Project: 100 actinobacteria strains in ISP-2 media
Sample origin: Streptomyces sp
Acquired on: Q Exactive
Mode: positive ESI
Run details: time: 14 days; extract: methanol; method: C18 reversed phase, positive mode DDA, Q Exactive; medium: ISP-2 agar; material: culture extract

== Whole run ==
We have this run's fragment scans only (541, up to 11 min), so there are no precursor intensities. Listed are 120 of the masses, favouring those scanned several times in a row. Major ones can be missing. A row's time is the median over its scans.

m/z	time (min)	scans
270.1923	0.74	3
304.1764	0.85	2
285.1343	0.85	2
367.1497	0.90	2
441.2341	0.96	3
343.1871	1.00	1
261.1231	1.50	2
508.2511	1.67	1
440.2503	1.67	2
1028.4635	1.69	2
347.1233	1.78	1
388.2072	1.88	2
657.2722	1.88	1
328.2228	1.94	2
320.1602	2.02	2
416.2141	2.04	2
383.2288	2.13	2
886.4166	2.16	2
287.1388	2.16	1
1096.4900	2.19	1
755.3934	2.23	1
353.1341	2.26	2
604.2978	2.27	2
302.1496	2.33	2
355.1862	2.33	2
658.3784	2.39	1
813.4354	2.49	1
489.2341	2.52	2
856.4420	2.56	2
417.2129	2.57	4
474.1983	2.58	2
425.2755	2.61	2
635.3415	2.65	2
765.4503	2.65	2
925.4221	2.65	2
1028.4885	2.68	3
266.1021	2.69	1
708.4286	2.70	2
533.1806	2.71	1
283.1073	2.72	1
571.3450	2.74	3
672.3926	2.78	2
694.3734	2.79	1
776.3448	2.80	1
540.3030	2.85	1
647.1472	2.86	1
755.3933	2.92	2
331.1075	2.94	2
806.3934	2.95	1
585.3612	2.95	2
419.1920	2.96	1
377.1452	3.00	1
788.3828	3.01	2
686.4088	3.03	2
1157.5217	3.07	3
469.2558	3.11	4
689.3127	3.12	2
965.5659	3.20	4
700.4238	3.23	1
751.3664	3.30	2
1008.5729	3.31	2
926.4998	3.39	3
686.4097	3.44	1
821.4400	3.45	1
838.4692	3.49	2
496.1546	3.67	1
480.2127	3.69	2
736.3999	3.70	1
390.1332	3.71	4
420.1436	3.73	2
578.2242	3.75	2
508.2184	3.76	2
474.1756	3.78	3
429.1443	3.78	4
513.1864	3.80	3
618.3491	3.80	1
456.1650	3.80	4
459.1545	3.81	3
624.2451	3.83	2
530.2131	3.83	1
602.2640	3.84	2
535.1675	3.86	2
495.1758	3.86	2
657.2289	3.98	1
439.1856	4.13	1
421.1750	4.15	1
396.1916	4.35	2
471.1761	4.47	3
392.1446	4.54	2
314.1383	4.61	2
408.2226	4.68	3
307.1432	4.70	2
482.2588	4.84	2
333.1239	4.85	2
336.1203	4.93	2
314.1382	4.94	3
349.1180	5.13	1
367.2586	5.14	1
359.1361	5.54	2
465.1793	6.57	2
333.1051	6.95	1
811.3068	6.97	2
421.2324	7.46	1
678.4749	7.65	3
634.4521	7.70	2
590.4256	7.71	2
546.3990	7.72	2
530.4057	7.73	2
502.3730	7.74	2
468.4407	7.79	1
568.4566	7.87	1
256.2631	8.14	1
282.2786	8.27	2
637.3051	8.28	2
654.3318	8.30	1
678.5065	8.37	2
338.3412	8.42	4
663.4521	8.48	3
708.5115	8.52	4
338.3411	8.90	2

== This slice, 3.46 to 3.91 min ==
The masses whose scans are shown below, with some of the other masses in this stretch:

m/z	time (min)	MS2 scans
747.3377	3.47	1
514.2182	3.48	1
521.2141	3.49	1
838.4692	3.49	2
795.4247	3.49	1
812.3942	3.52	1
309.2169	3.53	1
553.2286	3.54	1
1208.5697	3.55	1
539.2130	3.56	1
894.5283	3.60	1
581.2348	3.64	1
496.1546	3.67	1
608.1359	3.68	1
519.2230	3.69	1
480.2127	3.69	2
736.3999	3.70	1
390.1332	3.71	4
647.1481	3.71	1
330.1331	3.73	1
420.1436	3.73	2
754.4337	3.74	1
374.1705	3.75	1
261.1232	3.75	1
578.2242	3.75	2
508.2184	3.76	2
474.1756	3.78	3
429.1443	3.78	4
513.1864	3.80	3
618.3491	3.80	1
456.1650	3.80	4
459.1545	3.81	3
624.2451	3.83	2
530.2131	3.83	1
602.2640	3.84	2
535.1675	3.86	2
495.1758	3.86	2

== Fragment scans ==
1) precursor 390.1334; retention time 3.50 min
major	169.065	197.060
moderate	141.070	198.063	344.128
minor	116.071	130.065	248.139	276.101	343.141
The ion is C23H20NO5+. (p = 0.98).
Peak formulas, by exact mass: 141.070: C11H9+; 169.065: C12H9O+; 197.060: C13H9O2+ loss of C10H11NO3; 344.128: C22H18NO3+ loss of CH2O2

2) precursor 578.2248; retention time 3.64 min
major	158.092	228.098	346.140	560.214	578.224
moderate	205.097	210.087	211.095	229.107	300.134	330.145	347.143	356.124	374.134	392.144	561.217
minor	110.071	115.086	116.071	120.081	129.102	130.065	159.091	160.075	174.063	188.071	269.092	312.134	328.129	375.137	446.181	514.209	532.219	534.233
C29H32N5O8+; most likely C29H31N5O8 as [M+H]+. No structure assigned. (p = 0.97). Class: Carboxylic acids and derivatives.
Peak formulas, by exact mass: 116.071: C5H10NO2+; 129.102: C6H13N2O+; 130.065: C9H8N+; 158.092: C6H12N3O2+; 159.091: C10H11N2+; 160.075: C10H10NO+; 188.071: C11H10NO2+; 205.097: C11H13N2O2+; 210.087: C9H12N3O3+; 228.098: C9H14N3O4+; 229.107: C11H17O5+; 300.134: C16H18N3O3+; 328.129: C17H18N3O4+; 330.145: C17H20N3O4+; 346.140: C17H20N3O5+; 356.124: C18H18N3O5+; 374.134: C18H20N3O6+; 392.144: C18H22N3O7+ loss of C11H10N2O; 514.209: C28H28N5O5+ loss of CH2O2 + H2O; 532.219: C28H30N5O6+ loss of CH2O2; 560.214: C29H30N5O7+ loss of H2O; 578.224: C29H32N5O8+ (precursor)

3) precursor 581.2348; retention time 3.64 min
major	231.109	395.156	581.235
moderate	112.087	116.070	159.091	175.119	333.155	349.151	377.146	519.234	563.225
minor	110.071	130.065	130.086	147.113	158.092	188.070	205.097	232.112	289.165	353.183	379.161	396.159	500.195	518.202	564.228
C28H33N6O8+; most likely C28H32N6O8 as [M+H]+. No structure assigned. (p = 0.84).
Peak formulas, by exact mass: 110.071: C5H8N3+; 112.087: C5H10N3+; 116.070: C5H10NO2+; 130.086: C6H12NO2+; 147.113: C6H15N2O2+; 158.092: C6H12N3O2+; 159.091: C10H11N2+; 175.119: C6H15N4O2+; 188.070: C11H10NO2+; 231.109: C8H15N4O4+; 349.151: C16H21N4O5+; 377.146: C17H21N4O6+; 395.156: C17H23N4O7+ loss of C11H10N2O; 518.202: C27H28N5O6+ loss of CH5NO2; 519.234: C27H31N6O5+ loss of CH2O3; 563.225: C28H31N6O7+ loss of H2O; 581.235: C28H33N6O8+ (precursor)

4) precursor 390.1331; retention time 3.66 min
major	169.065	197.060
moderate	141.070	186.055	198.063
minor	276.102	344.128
The ion is C23H20NO5+. (p = 0.98).
Peak formulas, by exact mass: 141.070: C11H9+; 169.065: C12H9O+; 186.055: C11H8NO2+; 197.060: C13H9O2+ loss of C10H11NO3; 276.102: C18H14NO2+ loss of C5H6O3; 344.128: C22H18NO3+ loss of CH2O2

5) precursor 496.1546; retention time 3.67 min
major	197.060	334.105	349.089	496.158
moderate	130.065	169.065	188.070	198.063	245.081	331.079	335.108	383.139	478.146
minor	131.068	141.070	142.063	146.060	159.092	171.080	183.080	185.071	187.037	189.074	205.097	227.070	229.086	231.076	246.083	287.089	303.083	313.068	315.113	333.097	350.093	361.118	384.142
Tentative composition C24H27NNaO9+. Another ion of the same compound would help confirm this. (p = 0.73).
Peak formulas, by exact mass: 130.065: C9H8N+; 141.070: C11H9+; 169.065: C12H9O+; 171.080: C12H11O+; 183.080: C13H11O+; 187.037: C9H8NaO3+; 188.070: C11H10NO2+; 197.060: C13H9O2+; 245.081: C14H13O4+; 303.083: C14H16NaO6+ loss of C10H11NO3; 313.068: C15H14NaO6+ loss of C9H13NO3; 331.079: C15H16NaO7+ loss of C9H11NO2; 333.097: C17H17O7+ loss of C7H10NNaO2; 334.105: C18H17NNaO4+ loss of C6H10O5; 349.089: C15H18NaO8+ loss of C9H9NO; 478.146: C24H25NNaO8+ loss of H2O; 496.158: C24H27NNaO9+ (precursor)

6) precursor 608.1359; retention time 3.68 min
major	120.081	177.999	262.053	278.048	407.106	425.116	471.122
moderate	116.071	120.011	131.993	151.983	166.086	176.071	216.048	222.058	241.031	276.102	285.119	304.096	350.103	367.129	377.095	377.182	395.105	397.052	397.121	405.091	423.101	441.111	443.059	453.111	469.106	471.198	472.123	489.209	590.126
Formula candidates: C23H25F3N3O13+, score 0.20. Low-mass fragments fit 120.081 C8H10N+, 116.071 C5H10NO2+.

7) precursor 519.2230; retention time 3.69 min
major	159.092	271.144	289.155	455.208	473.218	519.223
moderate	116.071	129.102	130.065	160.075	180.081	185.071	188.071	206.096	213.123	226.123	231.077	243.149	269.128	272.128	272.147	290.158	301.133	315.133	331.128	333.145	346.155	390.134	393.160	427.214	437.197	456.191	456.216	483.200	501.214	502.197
C28H31N4O6+; most likely C28H30N4O6 as [M+H]+. No structure assigned. (p = 0.97). Class: Carboxylic acids and derivatives.
Candidates for C28H30N4O6 [M+H]+, with the chance of each: O=C(CCCCC(=O)NC(Cc1c[nH]c2ccccc12)C(=O)O)NC(Cc1c[nH]c2ccccc12)C(=O)O (in silico), p=19%; something else, p=81%
Peak formulas, by exact mass: 116.071: C5H10NO2+; 129.102: C6H13N2O+; 130.065: C9H8N+; 159.092: C10H11N2+; 160.075: C10H10NO+; 180.081: C13H10N+; 185.071: C11H9N2O+; 188.071: C11H10NO2+; 206.096: C15H12N+; 213.123: C10H17N2O3+; 226.123: C15H16NO+; 231.077: C12H11N2O3+; 243.149: C15H19N2O+; 269.128: C16H17N2O2+; 271.144: C16H19N2O2+; 272.128: C16H18NO3+; 289.155: C16H21N2O3+; 301.133: C20H17N2O+; 315.133: C17H19N2O4+; 331.128: C17H19N2O5+ loss of C11H12N2O; 333.145: C17H21N2O5+ loss of C11H10N2O; 346.155: C21H20N3O2+ loss of C7H11NO4; 390.134: C23H20NO5+ loss of C5H11N3O; 393.160: C26H21N2O2+; 427.214: C26H27N4O2+ loss of C2H4O4; 455.208: C27H27N4O3+ loss of CH2O2 + H2O; 456.191: C27H26N3O4+ loss of CH5NO2; 473.218: C27H29N4O4+ loss of CH2O2; 483.200: C28H27N4O4+ loss of 2 H2O; 501.214: C28H29N4O5+ loss of H2O; 502.197: C28H28N3O6+ loss of NH3; 519.223: C28H31N4O6+ (precursor)

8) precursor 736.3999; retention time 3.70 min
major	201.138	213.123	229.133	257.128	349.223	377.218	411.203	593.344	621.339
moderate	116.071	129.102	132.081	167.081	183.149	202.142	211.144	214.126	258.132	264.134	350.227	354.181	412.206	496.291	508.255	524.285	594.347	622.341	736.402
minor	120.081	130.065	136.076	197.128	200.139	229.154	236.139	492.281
C38H54N7O8+; most likely C38H53N7O8 as [M+H]+. No structure assigned. (p = 0.93).
Peak formulas, by exact mass: 116.071: C5H10NO2+; 120.081: C8H10N+; 129.102: C6H13N2O+; 130.065: C9H8N+; 132.081: C9H10N+; 167.081: C8H11N2O2+; 183.149: C10H19N2O+; 197.128: C10H17N2O2+; 200.139: C9H18N3O2+; 201.138: C13H17N2+; 211.144: C11H19N2O2+; 213.123: C10H17N2O3+; 229.133: C14H17N2O+; 229.154: C11H21N2O3+; 257.128: C15H17N2O2+; 264.134: C13H18N3O3+; 354.181: C20H24N3O3+; 508.255: C27H34N5O5+; 593.344: C32H45N6O5+ loss of C6H9NO3; 736.402: C38H54N7O8+ (precursor)

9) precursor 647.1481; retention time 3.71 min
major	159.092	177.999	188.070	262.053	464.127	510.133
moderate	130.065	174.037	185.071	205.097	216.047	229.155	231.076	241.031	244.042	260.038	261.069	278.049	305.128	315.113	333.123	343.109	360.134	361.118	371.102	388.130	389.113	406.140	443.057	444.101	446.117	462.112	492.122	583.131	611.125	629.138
Neutral losses: H2O to 629.138, 2 H2O to 611.125, CH2O2 + H2O to 583.131. Low-mass fragments fit 159.092 C10H11N2+, 130.065 C9H8N+.

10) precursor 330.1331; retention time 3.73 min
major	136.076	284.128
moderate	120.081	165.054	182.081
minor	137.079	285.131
C18H20NO5+; most likely C18H19NO5 as [M+H]+. No structure assigned. (p = 0.95). Class: Carboxylic acids and derivatives.
Candidates for C18H19NO5 [M+H]+, with the chance of each: O=C(CCc1ccc(O)cc1)NC(Cc1ccc(O)cc1)C(=O)O (in silico), p=15%; something else, p=85%
Peak formulas, by exact mass: 120.081: C8H10N+; 136.076: C8H10NO+ loss of C10H10O4; 165.054: C9H9O3+ loss of C9H11NO2; 182.081: C9H12NO3+ loss of C9H8O2; 284.128: C17H18NO3+ loss of CH2O2

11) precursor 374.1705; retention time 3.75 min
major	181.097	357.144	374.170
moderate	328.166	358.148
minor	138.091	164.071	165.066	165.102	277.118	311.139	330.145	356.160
The ion is C19H24N3O5+. (p = 0.98).
Peak formulas, by exact mass: 165.102: C9H13N2O+; 181.097: C9H13N2O2+ loss of C10H11NO3; 328.166: C18H22N3O3+ loss of CH2O2; 330.145: C17H20N3O4+ loss of C2H4O; 357.144: C19H21N2O5+ loss of NH3; 374.170: C19H24N3O5+ (precursor)

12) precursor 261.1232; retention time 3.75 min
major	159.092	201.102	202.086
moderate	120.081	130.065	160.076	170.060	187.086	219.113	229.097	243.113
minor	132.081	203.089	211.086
[M+H]+ of C14H16N2O3; best candidate, uncertain: methyl (2S)-2-acetamido-3-(1H-indol-3-yl)propanoate, COC(=O)C(Cc1c[nH]c2ccccc12)NC(C)=O. (p = 0.66). Class: Carboxylic acids and derivatives.
Candidates for C14H16N2O3 [M+H]+, with the chance of each: methyl (2S)-2-acetamido-3-(1H-indol-3-yl)propanoate, COC(=O)C(Cc1c[nH]c2ccccc12)NC(C)=O, p=66%; N-acetyl-N-[2-(5-hydroxy-1H-indol-3-yl)ethyl]acetamide, CC(=O)N(CCc1c[nH]c2ccc(O)cc12)C(C)=O, p=6%; something else, p=28%
Peak formulas, by exact mass: 120.081: C8H10N+ loss of C6H7NO3; 130.065: C9H8N+ loss of C5H9NO3; 159.092: C10H11N2+ loss of C4H6O3; 160.076: C10H10NO+ loss of C4H7NO2; 170.060: C11H8NO+ loss of C3H9NO2; 187.086: C11H11N2O+ loss of C3H6O2; 201.102: C12H13N2O+ loss of C2H4O2; 202.086: C12H12NO2+ loss of C2H5NO; 211.086: C13H11N2O+; 219.113: C12H15N2O2+ loss of C2H2O; 229.097: C13H13N2O2+ loss of CH4O; 243.113: C14H15N2O2+ loss of H2O

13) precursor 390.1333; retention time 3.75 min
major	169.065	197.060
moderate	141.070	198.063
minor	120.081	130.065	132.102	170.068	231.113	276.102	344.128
The ion is C23H20NO5+. (p = 0.98).
Peak formulas, by exact mass: 141.070: C11H9+; 169.065: C12H9O+; 197.060: C13H9O2+ loss of C10H11NO3; 344.128: C22H18NO3+ loss of CH2O2

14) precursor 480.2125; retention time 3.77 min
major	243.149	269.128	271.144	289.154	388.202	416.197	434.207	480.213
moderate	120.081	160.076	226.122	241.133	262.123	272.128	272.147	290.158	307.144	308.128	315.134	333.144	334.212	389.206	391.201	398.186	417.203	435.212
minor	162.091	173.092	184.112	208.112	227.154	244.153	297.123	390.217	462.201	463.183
C26H30N3O6+; most likely C26H29N3O6 as [M+H]+. No structure assigned. (p = 0.86).
Peak formulas, by exact mass: 120.081: C8H10N+; 160.076: C10H10NO+; 162.091: C10H12NO+; 173.092: C7H13N2O3+; 226.122: C15H16NO+; 227.154: C15H19N2+; 241.133: C15H17N2O+; 243.149: C15H19N2O+; 262.123: C18H16NO+; 269.128: C16H17N2O2+; 271.144: C16H19N2O2+; 272.128: C16H18NO3+; 289.154: C16H21N2O3+ loss of C10H9NO3; 297.123: C17H17N2O3+ loss of C9H13NO3; 307.144: C19H19N2O2+ loss of C7H11NO4; 308.128: C19H18NO3+ loss of C7H12N2O3; 315.134: C17H19N2O4+ loss of C9H11NO2; 333.144: C17H21N2O5+ loss of C9H9NO; 388.202: C24H26N3O2+ loss of C2H4O4; 391.201: C24H27N2O3+ loss of C2H3NO3; 398.186: C25H24N3O2+; 416.197: C25H26N3O3+ loss of CH2O2 + H2O; 434.207: C25H28N3O4+ loss of CH2O2; 462.201: C26H28N3O5+ loss of H2O; 480.213: C26H30N3O6+ (precursor)

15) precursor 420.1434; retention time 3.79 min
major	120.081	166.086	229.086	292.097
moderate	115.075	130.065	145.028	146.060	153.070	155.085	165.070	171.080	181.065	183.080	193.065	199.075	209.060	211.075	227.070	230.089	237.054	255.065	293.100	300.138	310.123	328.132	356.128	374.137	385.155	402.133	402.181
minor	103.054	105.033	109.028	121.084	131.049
C24H22NO6+; most likely C24H21NO6 as [M+H]+. No structure assigned. (p = 0.86). Class: Carboxylic acids and derivatives.
Peak formulas, by exact mass: 103.054: C8H7+; 105.033: C7H5O+; 109.028: C6H5O2+; 115.075: C6H11O2+; 120.081: C8H10N+; 130.065: C9H8N+; 131.049: C9H7O+; 145.028: C9H5O2+; 146.060: C9H8NO+; 153.070: C12H9+; 155.085: C12H11+; 165.070: C13H9+; 166.086: C9H12NO2+; 171.080: C12H11O+; 181.065: C13H9O+; 183.080: C13H11O+; 193.065: C14H9O+; 199.075: C13H11O2+; 209.060: C14H9O2+; 211.075: C14H11O2+; 227.070: C14H11O3+ loss of C10H11NO3; 229.086: C14H13O3+ loss of C10H9NO3; 237.054: C15H9O3+ loss of C9H13NO3; 255.065: C15H11O4+ loss of C9H11NO2; 292.097: C18H14NO3+ loss of C6H8O3; 300.138: C21H18NO+ loss of C3H4O5; 310.123: C22H16NO+ loss of C2H6O5; 328.132: C22H18NO2+ loss of C2H4O4; 356.128: C23H18NO3+ loss of CH2O2 + H2O; 374.137: C23H20NO4+ loss of CH2O2; 402.133: C24H20NO5+ loss of H2O

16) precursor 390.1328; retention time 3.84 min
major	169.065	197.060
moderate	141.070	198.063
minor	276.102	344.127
The ion is C23H20NO5+. (p = 0.98).
Peak formulas, by exact mass: 141.070: C11H9+; 169.065: C12H9O+; 197.060: C13H9O2+ loss of C10H11NO3; 344.127: C22H18NO3+ loss of CH2O2

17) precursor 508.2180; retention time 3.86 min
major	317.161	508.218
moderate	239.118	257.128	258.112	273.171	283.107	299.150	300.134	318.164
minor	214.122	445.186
Tentative composition C26H30N5O6+. (p = 0.55).
Peak formulas, by exact mass: 239.118: C15H15N2O+; 257.128: C15H17N2O2+; 258.112: C15H16NO3+; 283.107: C16H15N2O3+; 300.134: C16H18N3O3+; 317.161: C16H21N4O3+ loss of C10H9NO3; 508.218: C26H30N5O6+ (precursor)

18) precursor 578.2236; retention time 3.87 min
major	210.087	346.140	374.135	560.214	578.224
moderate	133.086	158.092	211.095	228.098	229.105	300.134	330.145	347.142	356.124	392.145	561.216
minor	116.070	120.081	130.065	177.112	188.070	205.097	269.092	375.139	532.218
C29H32N5O8+; most likely C29H31N5O8 as [M+H]+. No structure assigned. (p = 0.97). Class: Carboxylic acids and derivatives.
Peak formulas, by exact mass: 116.070: C5H10NO2+; 120.081: C8H10N+; 130.065: C9H8N+; 158.092: C6H12N3O2+; 188.070: C11H10NO2+; 205.097: C11H13N2O2+; 210.087: C9H12N3O3+; 228.098: C9H14N3O4+; 300.134: C16H18N3O3+; 330.145: C17H20N3O4+; 346.140: C17H20N3O5+; 356.124: C18H18N3O5+; 374.135: C18H20N3O6+; 392.145: C18H22N3O7+ loss of C11H10N2O; 532.218: C28H30N5O6+ loss of CH2O2; 560.214: C29H30N5O7+ loss of H2O; 578.224: C29H32N5O8+ (precursor)

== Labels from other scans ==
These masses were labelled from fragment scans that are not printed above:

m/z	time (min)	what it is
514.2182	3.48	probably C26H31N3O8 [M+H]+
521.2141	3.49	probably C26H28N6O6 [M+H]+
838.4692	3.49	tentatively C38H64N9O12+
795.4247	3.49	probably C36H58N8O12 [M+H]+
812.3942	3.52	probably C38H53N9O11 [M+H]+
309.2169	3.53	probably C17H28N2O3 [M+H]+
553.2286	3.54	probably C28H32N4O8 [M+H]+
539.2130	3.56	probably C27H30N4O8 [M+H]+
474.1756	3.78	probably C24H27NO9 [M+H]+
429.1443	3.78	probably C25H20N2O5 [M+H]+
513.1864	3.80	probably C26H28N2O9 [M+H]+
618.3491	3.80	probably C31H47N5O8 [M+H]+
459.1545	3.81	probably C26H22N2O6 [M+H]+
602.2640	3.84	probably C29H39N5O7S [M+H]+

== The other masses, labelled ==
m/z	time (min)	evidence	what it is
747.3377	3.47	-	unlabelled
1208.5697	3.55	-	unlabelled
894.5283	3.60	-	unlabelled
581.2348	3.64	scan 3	probably C28H32N6O8 [M+H]+
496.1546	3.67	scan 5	tentatively C24H27NNaO9+
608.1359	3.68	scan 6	unlabelled
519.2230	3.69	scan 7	probably C28H30N4O6 [M+H]+
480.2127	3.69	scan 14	probably C26H29N3O6 [M+H]+
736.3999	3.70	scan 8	probably C38H53N7O8 [M+H]+
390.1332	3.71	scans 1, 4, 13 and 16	C23H20NO5+
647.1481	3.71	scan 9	unlabelled
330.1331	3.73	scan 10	probably C18H19NO5 [M+H]+
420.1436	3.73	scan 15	probably C24H21NO6 [M+H]+
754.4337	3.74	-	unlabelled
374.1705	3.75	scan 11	C19H24N3O5+
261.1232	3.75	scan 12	tentatively methyl (2S)-2-acetamido-3-(1H-indol-3-yl)propanoate, C14H16N2O3 [M+H]+
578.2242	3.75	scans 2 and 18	probably C29H31N5O8 [M+H]+
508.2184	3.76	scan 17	tentatively C26H30N5O6+
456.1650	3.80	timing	probably [M+H-H2O]+ of the molecule that gives 474.1756 (C24H27NO9)
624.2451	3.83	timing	probably [M+Na]+ of the molecule that gives 602.2640 (C29H39N5O7S)
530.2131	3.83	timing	probably [M+NH4]+ of the molecule that gives 513.1864 (C26H28N2O9)
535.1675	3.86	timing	probably [M+Na]+ of the molecule that gives 513.1864 (C26H28N2O9)
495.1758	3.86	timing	probably [M+H-H2O]+ of the molecule that gives 513.1864 (C26H28N2O9)

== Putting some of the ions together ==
- At 3.78 min, 2 masses probably come from one molecule, C24H27NO9: 474.1756 [M+H]+ and 456.1650 [M+H-H2O]+.
- At 3.80 min, 4 masses probably come from one molecule, C26H28N2O9: 513.1864 [M+H]+, 535.1675 [M+Na]+, 530.2131 [M+NH4]+ and 495.1758 [M+H-H2O]+.
- At 3.84 min, 2 masses probably come from one molecule, C29H39N5O7S: 602.2640 [M+H]+ and 624.2451 [M+Na]+.